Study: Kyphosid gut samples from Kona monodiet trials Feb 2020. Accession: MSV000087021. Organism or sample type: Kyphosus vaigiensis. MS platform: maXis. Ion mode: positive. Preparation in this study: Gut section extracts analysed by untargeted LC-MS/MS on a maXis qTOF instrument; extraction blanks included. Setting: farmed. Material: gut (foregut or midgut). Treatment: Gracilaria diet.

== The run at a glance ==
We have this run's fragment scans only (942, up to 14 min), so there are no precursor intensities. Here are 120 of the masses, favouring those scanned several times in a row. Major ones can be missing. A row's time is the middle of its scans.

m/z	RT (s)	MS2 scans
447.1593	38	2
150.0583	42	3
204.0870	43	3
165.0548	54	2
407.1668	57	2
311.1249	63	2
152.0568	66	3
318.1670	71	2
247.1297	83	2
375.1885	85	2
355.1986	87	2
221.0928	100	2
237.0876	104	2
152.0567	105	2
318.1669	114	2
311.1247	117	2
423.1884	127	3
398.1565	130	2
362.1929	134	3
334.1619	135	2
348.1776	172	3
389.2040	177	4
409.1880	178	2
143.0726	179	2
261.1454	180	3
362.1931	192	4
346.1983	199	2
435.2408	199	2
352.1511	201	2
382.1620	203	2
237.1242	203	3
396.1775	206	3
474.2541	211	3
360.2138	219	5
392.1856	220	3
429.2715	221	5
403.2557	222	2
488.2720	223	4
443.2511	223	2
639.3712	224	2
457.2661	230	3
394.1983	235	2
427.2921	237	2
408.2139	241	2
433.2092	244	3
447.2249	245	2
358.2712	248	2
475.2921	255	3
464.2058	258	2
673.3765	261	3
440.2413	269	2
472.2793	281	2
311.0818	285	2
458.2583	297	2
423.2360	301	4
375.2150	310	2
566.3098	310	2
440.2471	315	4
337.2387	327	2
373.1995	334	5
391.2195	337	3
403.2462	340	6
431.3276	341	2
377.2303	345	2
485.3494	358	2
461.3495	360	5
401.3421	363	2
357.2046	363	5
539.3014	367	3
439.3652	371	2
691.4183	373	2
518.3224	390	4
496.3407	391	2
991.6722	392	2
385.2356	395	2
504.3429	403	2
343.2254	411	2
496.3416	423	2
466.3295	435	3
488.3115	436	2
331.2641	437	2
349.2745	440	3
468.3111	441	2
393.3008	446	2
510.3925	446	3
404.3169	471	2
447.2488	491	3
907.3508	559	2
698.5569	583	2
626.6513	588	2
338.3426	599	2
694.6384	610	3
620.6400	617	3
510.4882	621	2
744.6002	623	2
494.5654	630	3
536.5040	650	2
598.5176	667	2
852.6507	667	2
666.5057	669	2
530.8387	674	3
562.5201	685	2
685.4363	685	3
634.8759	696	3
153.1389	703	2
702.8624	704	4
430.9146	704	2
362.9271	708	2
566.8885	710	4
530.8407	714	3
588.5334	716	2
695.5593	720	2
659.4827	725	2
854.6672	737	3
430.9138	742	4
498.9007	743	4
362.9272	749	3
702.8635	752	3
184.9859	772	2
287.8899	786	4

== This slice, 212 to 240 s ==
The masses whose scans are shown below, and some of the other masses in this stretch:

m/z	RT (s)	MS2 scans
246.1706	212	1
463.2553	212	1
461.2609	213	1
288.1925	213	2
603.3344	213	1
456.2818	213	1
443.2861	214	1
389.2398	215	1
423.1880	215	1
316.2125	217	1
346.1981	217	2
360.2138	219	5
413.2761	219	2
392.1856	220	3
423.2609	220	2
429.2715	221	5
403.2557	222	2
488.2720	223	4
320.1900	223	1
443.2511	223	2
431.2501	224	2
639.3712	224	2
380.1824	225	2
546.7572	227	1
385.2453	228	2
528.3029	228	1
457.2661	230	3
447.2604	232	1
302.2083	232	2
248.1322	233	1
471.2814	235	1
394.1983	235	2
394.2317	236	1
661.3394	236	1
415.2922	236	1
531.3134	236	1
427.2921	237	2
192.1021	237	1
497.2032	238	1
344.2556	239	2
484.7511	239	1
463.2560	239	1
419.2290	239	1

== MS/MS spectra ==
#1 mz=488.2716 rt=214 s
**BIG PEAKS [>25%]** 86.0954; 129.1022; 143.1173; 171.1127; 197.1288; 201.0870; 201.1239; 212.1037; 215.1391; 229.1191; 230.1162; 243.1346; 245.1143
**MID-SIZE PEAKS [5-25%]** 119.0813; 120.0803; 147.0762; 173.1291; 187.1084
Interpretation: Ion formula probably C21H38N5O8+. Another ion of the same compound would help confirm this. Confidence 0.60.
Assigned peaks: 245.1143 C13H15N3O2+• | 230.1162 C14H16NO2+ | 215.1391 C10H19N2O3+ | 212.1037 C11H16O4+• | 201.1239 C9H17N2O3+ | 201.0870 C8H13N2O4+ | 197.1288 C10H17N2O2+ | 171.1127 C8H15N2O2+ | 147.0762 C5H11N2O3+ | 143.1173 C7H15N2O+ | 129.1022 C6H13N2O+ | 120.0803 C8H10N+ | 119.0813 C4H11N2O2+ | 86.0954 C5H12N+

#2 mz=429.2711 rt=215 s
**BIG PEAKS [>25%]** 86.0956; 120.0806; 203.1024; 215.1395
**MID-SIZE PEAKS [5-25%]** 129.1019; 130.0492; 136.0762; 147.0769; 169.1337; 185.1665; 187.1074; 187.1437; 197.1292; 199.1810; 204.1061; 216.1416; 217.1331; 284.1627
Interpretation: Ion formula probably C20H37N4O6+. Confidence 0.72.
Assigned peaks: 284.1627 C18H22NO2+ | 217.1331 C13H17N2O+ | 215.1395 C10H19N2O3+ | 203.1024 C8H15N2O4+ | 187.1437 C9H19N2O2+ | 187.1074 C8H15N2O3+ | 169.1337 C9H17N2O+ | 147.0769 C5H11N2O3+ | 136.0762 C8H10NO+ | 130.0492 C5H8NO3+ | 129.1019 C6H13N2O+ | 120.0806 C8H10N+ | 86.0956 C5H12N+

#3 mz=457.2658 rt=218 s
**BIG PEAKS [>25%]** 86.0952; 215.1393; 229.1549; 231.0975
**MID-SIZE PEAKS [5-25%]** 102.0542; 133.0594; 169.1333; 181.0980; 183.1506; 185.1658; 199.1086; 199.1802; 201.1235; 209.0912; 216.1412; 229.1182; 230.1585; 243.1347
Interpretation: Likely formula C21H36N4O7 ([M+H]+, ion C21H37N4O7+). Confidence 0.81.
Assigned peaks: 231.0975 C9H15N2O5+ | 229.1549 C11H21N2O3+ | 229.1182 C10H17N2O4+ | 215.1393 C10H19N2O3+ | 209.0912 C10H13N2O3+ | 201.1235 C9H17N2O3+ | 199.1802 C11H23N2O+ | 169.1333 C9H17N2O+ | 102.0542 C4H8NO2+

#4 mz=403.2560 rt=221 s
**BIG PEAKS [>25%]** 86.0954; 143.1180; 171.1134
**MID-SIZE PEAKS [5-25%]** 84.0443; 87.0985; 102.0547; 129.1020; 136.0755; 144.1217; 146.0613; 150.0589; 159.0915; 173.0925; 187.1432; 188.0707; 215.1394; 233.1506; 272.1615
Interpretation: Likely formula C18H34N4O6 ([M+H]+, ion C18H35N4O6+). Confidence 0.97.
Assigned peaks: 215.1394 C10H19N2O3+ | 188.0707 C11H10NO2+ | 187.1432 C9H19N2O2+ | 173.0925 C7H13N2O3+ | 159.0915 C10H11N2+ | 143.1180 C7H15N2O+ | 136.0755 C8H10NO+ | 129.1020 C6H13N2O+ | 102.0547 C4H8NO2+ | 86.0954 C5H12N+ | 84.0443 C4H6NO+

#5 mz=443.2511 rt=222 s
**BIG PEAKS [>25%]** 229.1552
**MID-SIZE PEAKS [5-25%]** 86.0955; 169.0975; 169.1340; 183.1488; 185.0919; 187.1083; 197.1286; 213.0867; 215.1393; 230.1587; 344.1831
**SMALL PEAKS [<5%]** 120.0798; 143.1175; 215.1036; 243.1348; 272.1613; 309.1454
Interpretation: Likely formula C20H34N4O7 ([M+H]+, ion C20H35N4O7+). Confidence 0.94.
Assigned peaks: 229.1552 C11H21N2O3+ | 215.1393 C10H19N2O3+ | 213.0867 C9H13N2O4+ | 197.1286 C10H17N2O2+ | 185.0919 C8H13N2O3+ | 183.1488 C10H19N2O+ | 169.1340 C9H17N2O+ | 169.0975 C8H13N2O2+ | 143.1175 C7H15N2O+ | 86.0955 C5H12N+

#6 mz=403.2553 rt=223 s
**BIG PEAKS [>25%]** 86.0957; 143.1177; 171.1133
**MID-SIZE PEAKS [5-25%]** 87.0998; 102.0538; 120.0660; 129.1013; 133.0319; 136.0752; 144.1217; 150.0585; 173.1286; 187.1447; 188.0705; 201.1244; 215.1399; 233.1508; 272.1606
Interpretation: Likely formula C18H34N4O6 ([M+H]+, ion C18H35N4O6+). Confidence 0.97.
Assigned peaks: 272.1606 C12H22N3O4+ | 188.0705 C11H10NO2+ | 173.1286 C8H17N2O2+ | 171.1133 C8H15N2O2+ | 143.1177 C7H15N2O+ | 136.0752 C8H10NO+ | 129.1013 C6H13N2O+ | 120.0660 C4H10NO3+ | 102.0538 C4H8NO2+ | 86.0957 C5H12N+

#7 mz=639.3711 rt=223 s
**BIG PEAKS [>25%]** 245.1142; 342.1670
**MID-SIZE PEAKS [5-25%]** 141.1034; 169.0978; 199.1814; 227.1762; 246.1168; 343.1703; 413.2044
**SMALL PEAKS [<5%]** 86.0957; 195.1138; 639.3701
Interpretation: Likely formula C30H50N6O9 ([M+H]+, ion C30H51N6O9+). Confidence 0.96. Likely class: Polypeptides.
Assigned peaks: 639.3701 C30H51N6O9+ precursor | 413.2044 C20H31NO8+• | 245.1142 C11H13N6O+ | 86.0957 C5H12N+

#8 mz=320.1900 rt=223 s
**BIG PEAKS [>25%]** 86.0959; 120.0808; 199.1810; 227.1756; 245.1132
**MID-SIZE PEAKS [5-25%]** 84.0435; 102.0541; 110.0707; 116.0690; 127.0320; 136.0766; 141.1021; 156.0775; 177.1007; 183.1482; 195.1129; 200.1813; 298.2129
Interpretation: Fragments with one fitting formula: 120.0808 C8H10N+, 110.0707 C5H8N3+, 102.0541 C4H8NO2+, 86.0959 C5H12N+, 84.0435 C4H6NO+. Formula: undetermined. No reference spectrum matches.

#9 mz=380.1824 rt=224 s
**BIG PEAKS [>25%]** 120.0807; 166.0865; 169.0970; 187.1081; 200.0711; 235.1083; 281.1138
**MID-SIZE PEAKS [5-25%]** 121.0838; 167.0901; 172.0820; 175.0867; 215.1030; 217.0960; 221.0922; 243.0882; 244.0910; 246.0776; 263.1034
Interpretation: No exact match. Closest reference: Asp-Phe, NC(CC(=O)O)C(O)=NC(Cc1ccccc1)C(=O)O ([M+H]+ 281.1132), shifted by +99.0684 (+C5H9NO). (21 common, 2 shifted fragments) Likely C18H25N3O6, observed as [M+H]+. Most simply a valine-size residue added, position undetermined. Treat the relationship as a lead only.
Assigned peaks: 281.1138 C13H17N2O5+ loss of C5H9NO | 246.0776 C16H10N2O+• | 221.0922 C11H13N2O3+ | 217.0960 C12H13N2O2+ | 187.1081 C8H15N2O3+ | 175.0867 C10H11N2O+ | 169.0970 C8H13N2O2+ | 166.0865 C9H12NO2+ | 120.0807 C8H10N+

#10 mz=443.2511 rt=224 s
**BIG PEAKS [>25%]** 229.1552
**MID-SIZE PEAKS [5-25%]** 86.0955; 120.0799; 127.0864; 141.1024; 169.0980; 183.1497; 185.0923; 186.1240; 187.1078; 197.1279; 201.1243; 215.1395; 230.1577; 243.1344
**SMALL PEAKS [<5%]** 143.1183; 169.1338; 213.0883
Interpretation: Likely formula C20H34N4O7 ([M+H]+, ion C20H35N4O7+). Confidence 0.91.
Assigned peaks: 243.1344 C11H19N2O4+ | 229.1552 C11H21N2O3+ | 215.1395 C10H19N2O3+ | 197.1279 C10H17N2O2+ | 187.1078 C8H15N2O3+ | 186.1240 C8H16N3O2+ | 185.0923 C8H13N2O3+ | 183.1497 C10H19N2O+ | 169.1338 C9H17N2O+ | 143.1183 C7H15N2O+ | 141.1024 C7H13N2O+ | 127.0864 C6H11N2O+ | 120.0799 C8H10N+ | 86.0955 C5H12N+
Chance of each structure for C20H34N4O7 [M+H]+: CCC(C)C(NC(=O)C1CCCN1C(=O)C(NC(=O)C(N)CC(=O)O)C(C)C)C(=O)O (in silico) (0.08) | CC(C)CC(NC(=O)C1CCCN1C(=O)C(NC(=O)C(N)CC(=O)O)C(C)C)C(=O)O (in silico) (0.05) | none of these (0.87)

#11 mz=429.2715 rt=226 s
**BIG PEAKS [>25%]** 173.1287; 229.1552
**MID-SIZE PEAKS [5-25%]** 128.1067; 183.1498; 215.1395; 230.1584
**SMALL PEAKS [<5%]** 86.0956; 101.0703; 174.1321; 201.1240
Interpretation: Likely formula C20H36N4O6 ([M+H]+, ion C20H37N4O6+). Confidence 0.99.
Assigned peaks: 229.1552 C11H21N2O3+ | 215.1395 C10H19N2O3+ | 173.1287 C8H17N2O2+ | 128.1067 C7H14NO+ | 86.0956 C5H12N+
Chance of each structure for C20H36N4O6 [M+H]+: CCC(C)C(NC(=O)C1CCCN1C(=O)C(NC(=O)C(N)C(C)O)C(C)C)C(=O)O (in silico) (0.07) | CC(C)CC(NC(=O)C1CCCN1C(=O)C(NC(=O)C(N)C(C)O)C(C)C)C(=O)O (in silico) (0.06) | none of these (0.87)

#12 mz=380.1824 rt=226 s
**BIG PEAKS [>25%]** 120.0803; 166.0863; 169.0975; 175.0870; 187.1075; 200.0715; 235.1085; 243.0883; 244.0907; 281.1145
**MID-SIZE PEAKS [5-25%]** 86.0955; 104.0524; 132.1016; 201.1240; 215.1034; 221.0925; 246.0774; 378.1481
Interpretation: Likely formula C18H25N3O6 ([M+H]+, ion C18H26N3O6+). Confidence 0.94.
Assigned peaks: 281.1145 C16H15N3O2+• | 246.0774 C16H10N2O+• | 243.0883 C14H13NO3+• | 221.0925 C11H13N2O3+ | 187.1075 C8H15N2O3+ | 175.0870 C10H11N2O+ | 169.0975 C8H13N2O2+ | 166.0863 C9H12NO2+ | 132.1016 C6H14NO2+ | 120.0803 C8H10N+ | 86.0955 C5H12N+

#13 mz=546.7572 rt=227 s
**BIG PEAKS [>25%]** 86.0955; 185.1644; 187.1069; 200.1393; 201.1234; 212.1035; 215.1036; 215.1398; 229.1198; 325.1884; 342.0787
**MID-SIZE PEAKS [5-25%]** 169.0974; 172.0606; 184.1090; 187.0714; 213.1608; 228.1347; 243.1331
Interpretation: Fragments with one fitting formula: 86.0955 C5H12N+. Formula: undetermined. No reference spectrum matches.

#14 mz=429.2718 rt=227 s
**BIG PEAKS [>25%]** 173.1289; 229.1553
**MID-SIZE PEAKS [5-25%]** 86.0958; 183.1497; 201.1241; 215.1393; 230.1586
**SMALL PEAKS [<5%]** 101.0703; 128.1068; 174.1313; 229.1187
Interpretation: Ion formula C20H37N4O6+; adduct and structure open. A better scan would help confirm this.

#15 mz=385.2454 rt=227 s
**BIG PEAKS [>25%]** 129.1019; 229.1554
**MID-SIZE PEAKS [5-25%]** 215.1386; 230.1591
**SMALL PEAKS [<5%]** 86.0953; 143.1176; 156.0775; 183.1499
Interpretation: Ion formula C18H33N4O5+; adduct and structure open. A better scan would help confirm this.

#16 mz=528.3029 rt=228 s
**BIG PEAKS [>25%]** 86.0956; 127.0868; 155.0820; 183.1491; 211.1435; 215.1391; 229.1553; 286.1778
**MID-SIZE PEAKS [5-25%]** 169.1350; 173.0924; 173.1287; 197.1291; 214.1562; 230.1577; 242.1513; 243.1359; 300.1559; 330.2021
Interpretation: Fragments with one fitting formula: 127.0868 C6H11N2O+, 86.0956 C5H12N+. Formula: undetermined. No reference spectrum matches.

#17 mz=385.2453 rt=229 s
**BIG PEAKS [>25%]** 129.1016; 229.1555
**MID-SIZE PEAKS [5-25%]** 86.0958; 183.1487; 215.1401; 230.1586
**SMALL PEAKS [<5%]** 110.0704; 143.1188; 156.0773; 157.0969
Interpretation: Likely formula C18H32N4O5 ([M+H]+, ion C18H33N4O5+).

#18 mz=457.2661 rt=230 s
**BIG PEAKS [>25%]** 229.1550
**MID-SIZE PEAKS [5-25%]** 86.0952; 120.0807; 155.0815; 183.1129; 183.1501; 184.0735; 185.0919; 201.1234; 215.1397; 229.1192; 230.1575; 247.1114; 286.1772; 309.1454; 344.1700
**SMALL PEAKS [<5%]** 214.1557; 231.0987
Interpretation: Ion formula probably C21H37N4O7+. Another ion of the same compound would help confirm this. Confidence 0.86.
Assigned peaks: 344.1700 C16H26NO7+ | 247.1114 C18H15O+ | 229.1550 C11H21N2O3+ | 201.1234 C9H17N2O3+ | 185.0919 C8H13N2O3+ | 183.1129 C9H15N2O2+ | 155.0815 C7H11N2O2+ | 120.0807 C8H10N+ | 86.0952 C5H12N+

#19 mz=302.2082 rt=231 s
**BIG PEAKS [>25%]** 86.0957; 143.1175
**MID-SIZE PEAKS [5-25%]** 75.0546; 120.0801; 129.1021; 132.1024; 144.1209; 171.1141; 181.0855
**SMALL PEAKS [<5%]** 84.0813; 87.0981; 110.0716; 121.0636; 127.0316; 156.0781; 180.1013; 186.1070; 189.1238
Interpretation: Likely formula C14H27N3O4 ([M+H]+, ion C14H28N3O4+). Confidence 0.96.
Assigned peaks: 189.1238 C8H17N2O3+ | 143.1175 C7H15N2O+ | 132.1024 C6H14NO2+ | 129.1021 C6H13N2O+ | 120.0801 C8H10N+ | 110.0716 C5H8N3+ | 86.0957 C5H12N+ | 75.0546 C2H7N2O+
Chance of each structure for C14H27N3O4 [M+H]+: Gly-Ile-Ile, CCC(C)C(NC(=O)C(NC(=O)CN)C(C)CC)C(=O)O (0.17) | Gly-Leu-Ile, CCC(C)C(NC(=O)C(CC(C)C)NC(=O)CN)C(=O)O (0.05) | Gly-Ile-Leu, CCC(C)C(NC(=O)CN)C(=O)NC(CC(C)C)C(=O)O (0.04) | none of these (0.74)

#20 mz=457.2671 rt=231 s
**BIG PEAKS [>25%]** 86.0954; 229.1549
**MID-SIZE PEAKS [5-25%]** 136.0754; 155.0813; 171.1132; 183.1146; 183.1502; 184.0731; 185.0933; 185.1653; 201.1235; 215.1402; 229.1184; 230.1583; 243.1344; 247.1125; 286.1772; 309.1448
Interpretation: Likely formula C21H36N4O7 ([M+H]+, ion C21H37N4O7+). Confidence 0.89.
Assigned peaks: 309.1448 C15H21N2O5+ | 243.1344 C11H19N2O4+ | 229.1549 C11H21N2O3+ | 229.1184 C10H17N2O4+ | 215.1402 C13H17N3+• | 201.1235 C9H17N2O3+ | 185.1653 C10H21N2O+ | 171.1132 C8H15N2O2+ | 155.0813 C7H11N2O2+ | 136.0754 C8H10NO+ | 86.0954 C5H12N+

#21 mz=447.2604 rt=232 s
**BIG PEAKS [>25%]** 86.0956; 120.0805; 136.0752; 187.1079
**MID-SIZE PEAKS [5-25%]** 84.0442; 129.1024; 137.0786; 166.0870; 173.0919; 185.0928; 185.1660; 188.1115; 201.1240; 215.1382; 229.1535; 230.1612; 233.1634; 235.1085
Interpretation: Ion formula probably C23H35N4O5+. Confidence 0.54.
Assigned peaks: 233.1634 C14H21N2O+ | 229.1535 C11H21N2O3+ | 215.1382 C10H19N2O3+ | 187.1079 C8H15N2O3+ | 173.0919 C7H13N2O3+ | 136.0752 C8H10NO+ | 129.1024 C6H13N2O+ | 120.0805 C8H10N+ | 86.0956 C5H12N+ | 84.0442 C4H6NO+

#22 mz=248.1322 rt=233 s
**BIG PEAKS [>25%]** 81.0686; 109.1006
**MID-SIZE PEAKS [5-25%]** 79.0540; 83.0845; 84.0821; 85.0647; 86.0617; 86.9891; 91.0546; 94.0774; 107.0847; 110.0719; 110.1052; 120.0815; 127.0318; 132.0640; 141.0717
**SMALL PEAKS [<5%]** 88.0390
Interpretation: Ion formula probably C11H22NO3S+. Confidence 0.54.
Assigned peaks: 109.1006 C8H13+ | 107.0847 C8H11+ | 91.0546 C7H7+ | 88.0390 C3H6NO2+ | 86.9891 C3H3OS+ | 85.0647 C5H9O+ | 83.0845 C6H11+ | 79.0540 C6H7+

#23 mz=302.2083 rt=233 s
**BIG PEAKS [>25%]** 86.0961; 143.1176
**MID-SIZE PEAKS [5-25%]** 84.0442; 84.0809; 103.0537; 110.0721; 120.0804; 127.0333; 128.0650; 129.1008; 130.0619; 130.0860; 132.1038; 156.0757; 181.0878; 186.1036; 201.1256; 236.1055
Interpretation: Likely formula C14H27N3O4 ([M+H]+, ion C14H28N3O4+). Confidence 0.94.
Assigned peaks: 186.1036 C13H14O+• | 156.0757 C6H10N3O2+ | 143.1176 C7H15N2O+ | 130.0860 C6H12NO2+ | 120.0804 C8H10N+ | 103.0537 C8H7+ | 86.0961 C5H12N+ | 84.0809 C5H10N+ | 84.0442 C4H6NO+

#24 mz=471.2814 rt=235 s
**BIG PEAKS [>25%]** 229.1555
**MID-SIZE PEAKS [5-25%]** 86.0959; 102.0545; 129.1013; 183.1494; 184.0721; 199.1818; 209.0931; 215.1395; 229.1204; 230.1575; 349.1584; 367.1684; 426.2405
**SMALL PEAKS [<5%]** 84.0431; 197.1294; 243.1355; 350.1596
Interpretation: Likely formula C22H38N4O7 ([M+H]+, ion C22H39N4O7+).

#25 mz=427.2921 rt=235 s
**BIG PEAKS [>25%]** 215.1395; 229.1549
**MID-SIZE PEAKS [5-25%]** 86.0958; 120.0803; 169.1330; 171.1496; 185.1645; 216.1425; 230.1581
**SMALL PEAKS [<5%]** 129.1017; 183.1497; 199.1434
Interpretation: Likely formula C21H38N4O5 ([M+H]+, ion C21H39N4O5+). Confidence 0.87.
Assigned peaks: 229.1549 C11H21N2O3+ | 215.1395 C10H19N2O3+ | 185.1645 C10H21N2O+ | 183.1497 C10H19N2O+ | 171.1496 C9H19N2O+ | 169.1330 C9H17N2O+ | 120.0803 C8H10N+ | 86.0958 C5H12N+
Chance of each structure for C21H38N4O5 [M+H]+: CCC(C)C(NC(=O)C(N)C(C)C)C(=O)N1CCCC1C(=O)NC(C(=O)O)C(C)C (in silico) (0.06) | CC(C)CC(NC(=O)C(N)C(C)C)C(=O)N1CCCC1C(=O)NC(C(=O)O)C(C)C (0.06) | none of these (0.88)

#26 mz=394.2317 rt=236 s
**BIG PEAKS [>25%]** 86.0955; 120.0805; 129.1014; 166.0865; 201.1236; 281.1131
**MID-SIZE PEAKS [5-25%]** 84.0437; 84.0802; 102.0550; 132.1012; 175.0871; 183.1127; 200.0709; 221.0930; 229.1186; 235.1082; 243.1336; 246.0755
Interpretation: Fragments with one fitting formula: 166.0865 C9H12NO2+, 120.0805 C8H10N+, 102.0550 C4H8NO2+, 86.0955 C5H12N+, 84.0802 C5H10N+, 84.0437 C4H6NO+. Formula: undetermined. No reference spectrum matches.

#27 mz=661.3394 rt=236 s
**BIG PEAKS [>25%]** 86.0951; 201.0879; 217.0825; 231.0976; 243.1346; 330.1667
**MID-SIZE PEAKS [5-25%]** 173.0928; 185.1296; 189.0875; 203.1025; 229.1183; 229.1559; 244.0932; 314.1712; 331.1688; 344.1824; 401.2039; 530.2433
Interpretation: Formula: undetermined. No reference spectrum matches.

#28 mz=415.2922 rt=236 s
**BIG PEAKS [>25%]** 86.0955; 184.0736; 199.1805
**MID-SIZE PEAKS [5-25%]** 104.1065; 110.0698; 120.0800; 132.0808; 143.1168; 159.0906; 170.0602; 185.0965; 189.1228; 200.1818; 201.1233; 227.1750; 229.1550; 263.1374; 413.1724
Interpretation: Fragments with one fitting formula: 159.0906 C10H11N2+, 132.0808 C9H10N+, 120.0800 C8H10N+, 104.1065 C5H14NO+, 86.0955 C5H12N+. Formula candidates: C20H39N4O5+, score 0.25. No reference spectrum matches.

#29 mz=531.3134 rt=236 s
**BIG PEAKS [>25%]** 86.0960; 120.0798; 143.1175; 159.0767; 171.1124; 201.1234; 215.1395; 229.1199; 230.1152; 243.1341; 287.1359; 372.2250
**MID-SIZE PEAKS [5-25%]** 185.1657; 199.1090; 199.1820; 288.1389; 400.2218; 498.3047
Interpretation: Fragments with one fitting formula: 171.1124 C8H15N2O2+, 143.1175 C7H15N2O+, 120.0798 C8H10N+, 86.0960 C5H12N+. Formula: undetermined. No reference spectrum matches.

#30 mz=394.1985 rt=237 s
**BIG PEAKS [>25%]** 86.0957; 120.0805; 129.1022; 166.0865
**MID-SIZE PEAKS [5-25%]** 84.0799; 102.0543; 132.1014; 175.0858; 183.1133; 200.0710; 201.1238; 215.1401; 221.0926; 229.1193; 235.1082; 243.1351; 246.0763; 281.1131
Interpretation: Likely formula C19H27N3O6 ([M+H]+, ion C19H28N3O6+). Confidence 0.97.
Assigned peaks: 281.1131 C13H17N2O5+ | 246.0763 C13H12NO4+ | 235.1082 C12H15N2O3+ | 229.1193 C13H15N3O+• | 221.0926 C11H13N2O3+ | 201.1238 C9H17N2O3+ | 200.0710 C12H10NO2+ | 183.1133 C9H15N2O2+ | 175.0858 C10H11N2O+ | 166.0865 C9H12NO2+ | 132.1014 C6H14NO2+ | 129.1022 C6H13N2O+ | 120.0805 C8H10N+ | 102.0543 C4H8NO2+ | 86.0957 C5H12N+ | 84.0799 C5H10N+

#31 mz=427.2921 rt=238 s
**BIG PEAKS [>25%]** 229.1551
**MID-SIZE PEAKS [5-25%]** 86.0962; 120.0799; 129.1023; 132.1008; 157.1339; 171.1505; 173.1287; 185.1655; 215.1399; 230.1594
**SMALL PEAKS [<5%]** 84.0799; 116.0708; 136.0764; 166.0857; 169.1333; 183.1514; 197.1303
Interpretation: Likely formula C21H38N4O5 ([M+H]+, ion C21H39N4O5+). Confidence 0.89.
Assigned peaks: 229.1551 C11H21N2O3+ | 173.1287 C8H17N2O2+ | 157.1339 C8H17N2O+ | 132.1008 C6H14NO2+ | 129.1023 C6H13N2O+ | 120.0799 C8H10N+ | 116.0708 C5H10NO2+ | 86.0962 C5H12N+
Chance of each structure for C21H38N4O5 [M+H]+: CCC(C)C(NC(=O)C1CCCN1C(=O)C(NC(=O)C(N)C(C)C)C(C)C)C(=O)O (in silico) (0.07) | CC(C)CC(NC(=O)C(N)C(C)C)C(=O)N1CCCC1C(=O)NC(C(=O)O)C(C)C (0.03) | CC(C)CC(NC(=O)C1CCCN1C(=O)C(NC(=O)C(N)C(C)C)C(C)C)C(=O)O (in silico) (0.03) | none of these (0.87)

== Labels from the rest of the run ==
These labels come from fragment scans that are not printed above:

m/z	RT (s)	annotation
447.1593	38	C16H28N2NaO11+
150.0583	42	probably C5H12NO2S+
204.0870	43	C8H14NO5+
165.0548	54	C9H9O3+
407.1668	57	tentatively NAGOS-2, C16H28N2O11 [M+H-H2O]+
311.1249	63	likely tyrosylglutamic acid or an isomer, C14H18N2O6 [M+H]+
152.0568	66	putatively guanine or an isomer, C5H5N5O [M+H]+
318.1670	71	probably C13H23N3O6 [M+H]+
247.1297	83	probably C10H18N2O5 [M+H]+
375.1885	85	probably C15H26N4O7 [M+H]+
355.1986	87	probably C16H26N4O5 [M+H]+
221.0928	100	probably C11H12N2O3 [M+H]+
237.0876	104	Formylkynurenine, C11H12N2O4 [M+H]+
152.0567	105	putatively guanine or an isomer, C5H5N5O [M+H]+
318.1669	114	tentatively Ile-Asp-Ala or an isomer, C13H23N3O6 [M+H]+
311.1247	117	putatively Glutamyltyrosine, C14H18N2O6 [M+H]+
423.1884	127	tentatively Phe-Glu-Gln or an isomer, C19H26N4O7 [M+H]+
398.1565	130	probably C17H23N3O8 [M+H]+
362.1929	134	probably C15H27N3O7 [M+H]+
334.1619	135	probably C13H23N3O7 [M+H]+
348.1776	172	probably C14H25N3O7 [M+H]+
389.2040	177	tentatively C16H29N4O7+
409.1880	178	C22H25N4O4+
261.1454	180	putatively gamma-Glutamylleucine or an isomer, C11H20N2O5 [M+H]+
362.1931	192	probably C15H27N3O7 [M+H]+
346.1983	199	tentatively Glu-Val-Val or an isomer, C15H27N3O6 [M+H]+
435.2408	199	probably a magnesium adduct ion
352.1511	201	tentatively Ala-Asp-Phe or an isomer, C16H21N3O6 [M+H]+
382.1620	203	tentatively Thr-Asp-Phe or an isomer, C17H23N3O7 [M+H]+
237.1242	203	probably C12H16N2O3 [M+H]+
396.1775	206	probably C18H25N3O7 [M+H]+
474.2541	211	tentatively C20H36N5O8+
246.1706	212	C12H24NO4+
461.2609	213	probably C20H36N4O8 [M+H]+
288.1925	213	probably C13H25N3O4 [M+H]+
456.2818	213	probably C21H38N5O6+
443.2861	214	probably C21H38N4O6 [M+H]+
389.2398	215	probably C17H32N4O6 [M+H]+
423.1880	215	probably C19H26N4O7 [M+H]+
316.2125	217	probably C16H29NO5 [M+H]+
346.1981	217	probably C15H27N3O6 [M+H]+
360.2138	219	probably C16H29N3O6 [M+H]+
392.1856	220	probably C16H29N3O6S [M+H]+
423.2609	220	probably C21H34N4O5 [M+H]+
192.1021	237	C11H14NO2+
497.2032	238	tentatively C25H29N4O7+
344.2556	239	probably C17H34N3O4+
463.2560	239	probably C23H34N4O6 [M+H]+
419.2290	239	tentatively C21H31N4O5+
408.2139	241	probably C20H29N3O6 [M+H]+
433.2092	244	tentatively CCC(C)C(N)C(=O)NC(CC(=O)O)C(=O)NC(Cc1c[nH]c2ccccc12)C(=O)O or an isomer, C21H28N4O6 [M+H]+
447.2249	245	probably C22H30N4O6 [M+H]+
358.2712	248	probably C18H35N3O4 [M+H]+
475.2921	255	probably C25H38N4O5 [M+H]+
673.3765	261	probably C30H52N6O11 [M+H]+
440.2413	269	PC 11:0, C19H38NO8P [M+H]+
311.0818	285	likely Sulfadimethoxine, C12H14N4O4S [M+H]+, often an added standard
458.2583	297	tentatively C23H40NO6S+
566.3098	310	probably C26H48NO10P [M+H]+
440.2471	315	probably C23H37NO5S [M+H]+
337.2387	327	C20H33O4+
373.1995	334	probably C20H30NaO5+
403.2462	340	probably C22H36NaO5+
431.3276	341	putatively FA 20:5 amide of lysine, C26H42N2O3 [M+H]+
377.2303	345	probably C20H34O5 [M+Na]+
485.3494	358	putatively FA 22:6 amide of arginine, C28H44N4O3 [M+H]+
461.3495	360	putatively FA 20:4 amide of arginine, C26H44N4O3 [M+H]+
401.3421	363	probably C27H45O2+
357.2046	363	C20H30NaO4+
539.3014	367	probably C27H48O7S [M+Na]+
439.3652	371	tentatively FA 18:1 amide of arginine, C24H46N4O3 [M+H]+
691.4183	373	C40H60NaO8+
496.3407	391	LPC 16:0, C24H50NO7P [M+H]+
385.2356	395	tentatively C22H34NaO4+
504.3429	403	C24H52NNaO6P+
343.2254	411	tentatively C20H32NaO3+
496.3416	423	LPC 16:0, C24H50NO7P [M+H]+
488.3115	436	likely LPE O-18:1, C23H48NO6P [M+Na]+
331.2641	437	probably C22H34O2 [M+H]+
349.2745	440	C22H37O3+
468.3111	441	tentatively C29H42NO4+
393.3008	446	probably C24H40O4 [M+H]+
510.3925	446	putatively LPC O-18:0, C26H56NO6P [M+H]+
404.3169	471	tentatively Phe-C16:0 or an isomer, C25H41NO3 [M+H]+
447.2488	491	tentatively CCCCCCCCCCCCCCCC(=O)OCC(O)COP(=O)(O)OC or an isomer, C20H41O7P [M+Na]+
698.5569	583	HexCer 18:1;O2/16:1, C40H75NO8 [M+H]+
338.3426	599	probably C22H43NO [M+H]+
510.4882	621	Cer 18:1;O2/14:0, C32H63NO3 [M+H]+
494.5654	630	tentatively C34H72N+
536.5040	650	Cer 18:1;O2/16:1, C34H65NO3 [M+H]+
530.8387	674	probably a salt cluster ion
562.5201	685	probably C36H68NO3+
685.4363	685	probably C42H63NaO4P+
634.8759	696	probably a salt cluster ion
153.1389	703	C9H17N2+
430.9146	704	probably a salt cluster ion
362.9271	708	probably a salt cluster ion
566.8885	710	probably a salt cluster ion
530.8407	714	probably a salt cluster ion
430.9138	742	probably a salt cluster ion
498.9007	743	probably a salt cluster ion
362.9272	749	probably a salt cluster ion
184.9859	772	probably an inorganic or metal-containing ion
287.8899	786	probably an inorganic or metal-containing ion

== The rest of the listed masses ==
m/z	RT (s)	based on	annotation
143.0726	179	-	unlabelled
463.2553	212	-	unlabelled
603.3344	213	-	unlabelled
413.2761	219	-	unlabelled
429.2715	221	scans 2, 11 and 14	probably C20H36N4O6 [M+H]+
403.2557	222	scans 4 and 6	probably C18H34N4O6 [M+H]+
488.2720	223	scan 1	tentatively C21H38N5O8+
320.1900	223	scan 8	unlabelled
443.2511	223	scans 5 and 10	probably C20H34N4O7 [M+H]+
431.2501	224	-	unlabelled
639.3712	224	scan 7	probably C30H50N6O9 [M+H]+
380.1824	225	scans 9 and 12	probably C18H25N3O6 [M+H]+
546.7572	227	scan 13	unlabelled
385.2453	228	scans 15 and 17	probably C18H32N4O5 [M+H]+
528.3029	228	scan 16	unlabelled
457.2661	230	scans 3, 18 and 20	probably C21H36N4O7 [M+H]+
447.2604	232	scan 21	tentatively C23H35N4O5+
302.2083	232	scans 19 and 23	probably C14H27N3O4 [M+H]+
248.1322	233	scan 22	tentatively C11H22NO3S+
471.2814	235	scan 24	probably C22H38N4O7 [M+H]+
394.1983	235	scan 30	probably C19H27N3O6 [M+H]+
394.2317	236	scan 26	unlabelled
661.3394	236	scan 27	unlabelled
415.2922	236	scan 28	unlabelled
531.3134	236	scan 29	unlabelled
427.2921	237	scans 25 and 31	probably C21H38N4O5 [M+H]+
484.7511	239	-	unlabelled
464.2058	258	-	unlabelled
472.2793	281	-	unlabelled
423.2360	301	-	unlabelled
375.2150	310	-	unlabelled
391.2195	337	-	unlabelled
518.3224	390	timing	probably [M+Na]+ of the molecule that gives 496.3407 (LPC 16:0)
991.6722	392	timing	probably [2M+H]+ of the molecule that gives 496.3407 (LPC 16:0)
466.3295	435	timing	probably [M+H]+ of the molecule that gives 488.3115 (likely LPE O-18:1)
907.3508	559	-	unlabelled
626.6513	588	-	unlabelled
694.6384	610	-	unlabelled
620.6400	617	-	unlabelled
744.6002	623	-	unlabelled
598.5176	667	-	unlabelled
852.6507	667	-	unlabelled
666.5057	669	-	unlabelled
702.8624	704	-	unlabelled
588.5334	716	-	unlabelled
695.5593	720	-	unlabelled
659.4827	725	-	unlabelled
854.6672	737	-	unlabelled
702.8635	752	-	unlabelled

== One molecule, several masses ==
- At 391 s, 3 masses probably come from one molecule, LPC 16:0 (C24H50NO7P): 496.3407 [M+H]+, 518.3224 [M+Na]+ and 991.6722 [2M+H]+.
- At 436 s, 2 masses probably come from one molecule, likely LPE O-18:1 (C23H48NO6P): 488.3115 [M+Na]+ and 466.3295 [M+H]+.